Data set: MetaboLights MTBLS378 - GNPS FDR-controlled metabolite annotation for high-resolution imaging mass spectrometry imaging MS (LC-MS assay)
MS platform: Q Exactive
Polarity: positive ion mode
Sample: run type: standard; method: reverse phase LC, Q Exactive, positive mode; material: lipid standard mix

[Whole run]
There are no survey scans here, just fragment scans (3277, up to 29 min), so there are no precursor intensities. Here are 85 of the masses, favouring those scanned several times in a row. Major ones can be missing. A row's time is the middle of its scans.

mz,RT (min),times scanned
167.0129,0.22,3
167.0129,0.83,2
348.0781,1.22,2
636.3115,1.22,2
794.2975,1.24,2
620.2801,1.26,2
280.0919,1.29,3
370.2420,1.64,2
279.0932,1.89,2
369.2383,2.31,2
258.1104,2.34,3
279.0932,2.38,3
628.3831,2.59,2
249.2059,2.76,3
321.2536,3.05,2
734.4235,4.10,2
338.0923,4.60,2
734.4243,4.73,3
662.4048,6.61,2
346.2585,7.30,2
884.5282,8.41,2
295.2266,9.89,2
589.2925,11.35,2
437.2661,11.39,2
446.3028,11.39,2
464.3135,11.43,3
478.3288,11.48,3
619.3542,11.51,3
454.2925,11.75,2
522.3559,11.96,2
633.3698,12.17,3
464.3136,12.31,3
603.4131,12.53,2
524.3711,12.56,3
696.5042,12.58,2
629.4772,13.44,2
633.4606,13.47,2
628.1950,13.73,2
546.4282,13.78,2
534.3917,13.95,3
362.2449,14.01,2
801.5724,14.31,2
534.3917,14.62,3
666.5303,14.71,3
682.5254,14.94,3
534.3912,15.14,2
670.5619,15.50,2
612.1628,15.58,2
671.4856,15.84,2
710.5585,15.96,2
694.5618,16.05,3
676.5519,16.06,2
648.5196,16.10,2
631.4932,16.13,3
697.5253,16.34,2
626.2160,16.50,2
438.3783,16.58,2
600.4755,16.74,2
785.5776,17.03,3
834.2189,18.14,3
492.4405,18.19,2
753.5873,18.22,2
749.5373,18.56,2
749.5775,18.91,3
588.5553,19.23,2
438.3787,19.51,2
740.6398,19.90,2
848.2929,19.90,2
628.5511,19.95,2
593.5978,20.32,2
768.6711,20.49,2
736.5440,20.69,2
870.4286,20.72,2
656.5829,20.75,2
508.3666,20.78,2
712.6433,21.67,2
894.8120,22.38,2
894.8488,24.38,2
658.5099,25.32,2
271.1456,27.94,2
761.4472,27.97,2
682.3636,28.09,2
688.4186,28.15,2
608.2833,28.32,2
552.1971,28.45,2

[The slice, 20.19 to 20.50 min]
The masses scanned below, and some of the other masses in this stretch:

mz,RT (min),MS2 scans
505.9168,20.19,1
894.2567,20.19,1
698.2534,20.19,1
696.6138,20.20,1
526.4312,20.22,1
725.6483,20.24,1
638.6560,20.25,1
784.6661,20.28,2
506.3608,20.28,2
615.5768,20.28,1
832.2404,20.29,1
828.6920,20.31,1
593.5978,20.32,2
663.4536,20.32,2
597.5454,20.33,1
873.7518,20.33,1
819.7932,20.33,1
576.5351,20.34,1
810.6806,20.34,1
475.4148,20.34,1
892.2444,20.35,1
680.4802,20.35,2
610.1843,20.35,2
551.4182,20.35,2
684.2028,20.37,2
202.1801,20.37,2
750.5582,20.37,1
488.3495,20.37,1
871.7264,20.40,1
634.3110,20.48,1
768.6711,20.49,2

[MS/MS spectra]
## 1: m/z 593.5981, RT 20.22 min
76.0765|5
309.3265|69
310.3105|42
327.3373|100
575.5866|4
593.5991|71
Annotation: Composition C38H77N2O2+; not identified further. Class: Fatty Acyls.
Fragment ions: 76.0765 = C3H10NO+; 309.3265 = C20H41N2+; 310.3105 = C20H40NO+; 327.3373 = C20H43N2O+; 593.5991 = C38H77N2O2+ (precursor)

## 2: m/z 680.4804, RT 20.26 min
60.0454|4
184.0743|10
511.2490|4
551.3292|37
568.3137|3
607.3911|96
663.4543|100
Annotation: Tentative composition C42H67NO4P+. Class: Organic phosphoric acids and derivatives.
Fragment ions: 551.3292 = C34H48O4P+; 607.3911 = C38H56O4P+ (C4H11N lost); 663.4543 = C42H64O4P+ (NH3 lost)
Chance of each structure for C42H63O4P [M+NH4]+: Tris(2,4-di-tert-butylphenyl)phosphate, CC(C)(C)c1ccc(OP(=O)(Oc2ccc(C(C)(C)C)cc2C(C)(C)C)Oc2ccc(C(C)(C)C)cc2C(C)(C)C)c(C(C)(C)C)c1 0.31; not listed 0.69

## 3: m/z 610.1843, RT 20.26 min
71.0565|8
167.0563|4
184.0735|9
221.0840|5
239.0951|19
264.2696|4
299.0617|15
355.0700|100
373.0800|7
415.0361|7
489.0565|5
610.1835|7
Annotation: Likely siloxane background ion.

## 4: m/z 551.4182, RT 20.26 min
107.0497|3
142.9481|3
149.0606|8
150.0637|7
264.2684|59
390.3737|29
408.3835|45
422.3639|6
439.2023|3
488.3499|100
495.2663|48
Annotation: Tentative composition C28H60N2O6P+.
Fragment ions: 149.0606 = C9H9O2+; 264.2684 = C18H34N+; 390.3737 = C26H48NO+; 408.3835 = C26H50NO2+; 422.3639 = C26H48NO3+; 488.3499 = C26H51NO5P+

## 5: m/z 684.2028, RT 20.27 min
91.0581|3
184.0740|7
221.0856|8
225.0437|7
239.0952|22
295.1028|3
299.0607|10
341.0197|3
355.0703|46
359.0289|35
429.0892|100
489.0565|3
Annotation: Likely siloxane background ion.

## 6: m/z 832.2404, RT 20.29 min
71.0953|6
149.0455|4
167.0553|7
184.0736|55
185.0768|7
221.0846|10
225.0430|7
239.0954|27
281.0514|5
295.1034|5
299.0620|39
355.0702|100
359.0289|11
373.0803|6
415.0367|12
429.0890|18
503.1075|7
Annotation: Likely siloxane background ion.

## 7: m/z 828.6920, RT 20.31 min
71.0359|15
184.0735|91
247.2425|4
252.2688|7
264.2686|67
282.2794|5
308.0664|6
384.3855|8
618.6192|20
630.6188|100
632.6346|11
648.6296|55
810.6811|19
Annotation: Lipid HexCer 42:1;O3 (C48H93NO9, [M+H]+), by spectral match. Compound class: hexosylceramide.
Fragment ions: 252.2688 = C17H34N+; 264.2686 = C18H34N+; 618.6192 = C41H80NO2+; 630.6188 = C42H80NO2+; 810.6811 = C48H92NO8+ (H2O lost)

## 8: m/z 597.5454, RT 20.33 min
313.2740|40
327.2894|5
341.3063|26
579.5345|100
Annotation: C37H73O5+; most likely C37H72O5 as [M+H]+. No structure assigned. Class: Glycerolipids.
Fragment ions: 313.2740 = C19H37O3+; 327.2894 = C20H39O3+; 341.3063 = C21H41O3+; 579.5345 = C37H71O4+ (H2O lost)

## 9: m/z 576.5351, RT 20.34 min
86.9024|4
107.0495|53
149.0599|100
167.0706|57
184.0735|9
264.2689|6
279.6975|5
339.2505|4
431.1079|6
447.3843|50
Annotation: C37H70NO3+; most likely C37H66O3 as [M+NH4]+. No structure assigned. Class: Fatty Acyls.
Fragment ions: 107.0495 = C7H7O+; 149.0599 = C9H9O2+; 167.0706 = C9H11O3+; 264.2689 = C18H34N+; 447.3843 = C29H51O3+
Chance of each structure for C37H66O3 [M+NH4]+: icosyl 3-(3,5-ditert-butyl-4-hydroxyphenyl)propanoate, CCCCCCCCCCCCCCCCCCCCOC(=O)CCc1cc(C(C)(C)C)c(O)c(C(C)(C)C)c1 0.46; CCCCCCCCCCC(CCCCCCCC)COC(=O)CCc1cc(C(C)(C)C)c(O)c(C(C)(C)C)c1 0.05; icosan-9-yl 3-(3,5-ditert-butyl-4-hydroxyphenyl)propanoate, CCCCCCCCCCCC(CCCCCCCC)OC(=O)CCc1cc(C(C)(C)C)c(O)c(C(C)(C)C)c1 0.04; not listed 0.45

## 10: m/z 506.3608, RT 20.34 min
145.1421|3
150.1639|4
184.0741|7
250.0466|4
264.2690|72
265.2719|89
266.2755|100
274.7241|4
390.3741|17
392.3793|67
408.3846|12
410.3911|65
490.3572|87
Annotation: Tentative composition C26H53NO6P+. Much of the strong signal is not assigned to this ion.

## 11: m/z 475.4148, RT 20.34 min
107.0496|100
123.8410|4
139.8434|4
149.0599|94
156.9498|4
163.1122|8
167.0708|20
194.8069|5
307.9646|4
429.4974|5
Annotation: [M+H]+ of C31H54O3; probably octadecyl 3-(3-tert-butyl-4-hydroxyphenyl)propanoate, CCCCCCCCCCCCCCCCCCOC(=O)CCc1ccc(O)c(C(C)(C)C)c1 or a near isomer. Class: Fatty Acyls.
Fragment ions: 107.0496 = C7H7O+; 149.0599 = C9H9O2+; 163.1122 = C11H15O+; 167.0708 = C9H11O3+

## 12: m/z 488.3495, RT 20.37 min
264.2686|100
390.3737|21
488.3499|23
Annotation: Probably CerP 26:1;O2, C26H52NO6P, as [M+H-H2O]+.
Fragment ions: 264.2686 = C18H34N+; 390.3737 = C26H48NO+ (H3PO4 lost); 488.3499 = C26H51NO5P+ (precursor)

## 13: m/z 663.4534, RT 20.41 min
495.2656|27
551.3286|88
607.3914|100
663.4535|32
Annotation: [M+H]+ of C42H63O4P, probably Tris(2,4-di-tert-butylphenyl)phosphate, CC(C)(C)c1ccc(OP(=O)(Oc2ccc(C(C)(C)C)cc2C(C)(C)C)Oc2ccc(C(C)(C)C)cc2C(C)(C)C)c(C(C)(C)C)c1. Class: Organic phosphoric acids and derivatives.
Fragment ions: 495.2656 = C30H40O4P+; 551.3286 = C34H48O4P+; 607.3914 = C38H56O4P+ (C4H8 lost); 663.4535 = C42H64O4P+ (precursor)
Chance of each structure for C42H63O4P [M+H]+: Tris(2,4-di-tert-butylphenyl)phosphate, CC(C)(C)c1ccc(OP(=O)(Oc2ccc(C(C)(C)C)cc2C(C)(C)C)Oc2ccc(C(C)(C)C)cc2C(C)(C)C)c(C(C)(C)C)c1 0.78; not listed 0.22

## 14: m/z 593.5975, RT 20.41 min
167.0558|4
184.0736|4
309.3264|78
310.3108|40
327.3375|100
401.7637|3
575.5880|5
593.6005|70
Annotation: [M+H]+ of C38H76N2O2; probably CCCCCCCCCCCCCCCCCC(=O)NCCNC(=O)CCCCCCCCCCCCCCCCC or a near isomer.
Fragment ions: 309.3264 = C20H41N2+; 310.3108 = C20H40NO+; 327.3375 = C20H43N2O+; 575.5880 = C38H75N2O+ (H2O lost); 593.6005 = C38H77N2O2+ (precursor)

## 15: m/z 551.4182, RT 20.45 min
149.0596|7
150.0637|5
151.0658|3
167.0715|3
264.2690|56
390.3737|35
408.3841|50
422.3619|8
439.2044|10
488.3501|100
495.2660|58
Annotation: Tentative composition C28H60N2O6P+.
Fragment ions: 149.0596 = C9H9O2+; 264.2690 = C18H34N+; 390.3737 = C26H48NO+; 408.3841 = C26H50NO2+; 488.3501 = C26H51NO5P+

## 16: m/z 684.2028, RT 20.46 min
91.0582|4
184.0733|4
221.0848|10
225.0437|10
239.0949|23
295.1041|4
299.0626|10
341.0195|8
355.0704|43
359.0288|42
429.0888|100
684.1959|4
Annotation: Likely siloxane background ion.

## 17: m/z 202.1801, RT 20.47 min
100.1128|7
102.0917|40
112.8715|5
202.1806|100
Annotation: C11H24NO2+; most likely C11H23NO2 as [M+H]+. No structure assigned.
Fragment ions: 100.1128 = C6H14N+; 102.0917 = C5H12NO+; 202.1806 = C11H24NO2+ (precursor)
Chance of each structure for C11H23NO2 [M+H]+: 4-Hydroxy-1-(2-hydroxyethyl)-2,2,6,6-tetramethylpiperidine, CC1(C)CC(O)CC(C)(C)N1CCO 0.12; not listed 0.88

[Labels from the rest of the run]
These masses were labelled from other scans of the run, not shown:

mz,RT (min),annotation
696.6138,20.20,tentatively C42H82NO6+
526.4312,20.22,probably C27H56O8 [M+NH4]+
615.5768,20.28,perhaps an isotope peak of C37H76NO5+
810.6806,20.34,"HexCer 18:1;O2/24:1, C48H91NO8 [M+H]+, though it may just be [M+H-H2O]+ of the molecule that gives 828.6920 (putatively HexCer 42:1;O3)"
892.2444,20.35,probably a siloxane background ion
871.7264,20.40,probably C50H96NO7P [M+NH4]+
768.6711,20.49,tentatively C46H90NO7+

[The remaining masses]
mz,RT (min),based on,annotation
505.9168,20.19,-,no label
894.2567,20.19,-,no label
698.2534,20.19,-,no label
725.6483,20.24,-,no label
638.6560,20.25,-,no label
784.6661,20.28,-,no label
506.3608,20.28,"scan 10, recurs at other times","tentatively C26H53NO6P+ (the spectrum may be mixed) (perhaps background, or a peak's tail)"
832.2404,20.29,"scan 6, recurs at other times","probably a siloxane background ion (perhaps background, or a peak's tail)"
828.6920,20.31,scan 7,"putatively HexCer 42:1;O3, C48H93NO9 [M+H]+"
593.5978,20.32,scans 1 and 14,"likely CCCCCCCCCCCCCCCCCC(=O)NCCNC(=O)CCCCCCCCCCCCCCCCC or an isomer, C38H76N2O2 [M+H]+, usually a lab contaminant"
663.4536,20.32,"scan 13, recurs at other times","likely Tris(2,4-di-tert-butylphenyl)phosphate, C42H63O4P [M+H]+, usually a lab contaminant (perhaps background, or a peak's tail)"
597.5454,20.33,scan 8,probably C37H72O5 [M+H]+
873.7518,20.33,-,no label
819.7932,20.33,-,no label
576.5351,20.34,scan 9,probably C37H66O3 [M+NH4]+
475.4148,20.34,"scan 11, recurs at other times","likely octadecyl 3-(3-tert-butyl-4-hydroxyphenyl)propanoate or an isomer, C31H54O3 [M+H]+, usually a lab contaminant (perhaps background, or a peak's tail)"
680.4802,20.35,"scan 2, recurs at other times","tentatively C42H67NO4P+ (perhaps background, or a peak's tail)"
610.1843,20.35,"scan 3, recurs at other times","probably a siloxane background ion (perhaps background, or a peak's tail)"
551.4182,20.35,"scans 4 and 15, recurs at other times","tentatively C28H60N2O6P+ (perhaps background, or a peak's tail)"
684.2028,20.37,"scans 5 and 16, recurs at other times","probably a siloxane background ion (perhaps background, or a peak's tail)"
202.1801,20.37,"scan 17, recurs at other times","probably C11H23NO2 [M+H]+ (perhaps background, or a peak's tail)"
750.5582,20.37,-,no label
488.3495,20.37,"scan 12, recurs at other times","likely CerP 26:1;O2, C26H52NO6P [M+H-H2O]+, often an added standard (perhaps background, or a peak's tail)"
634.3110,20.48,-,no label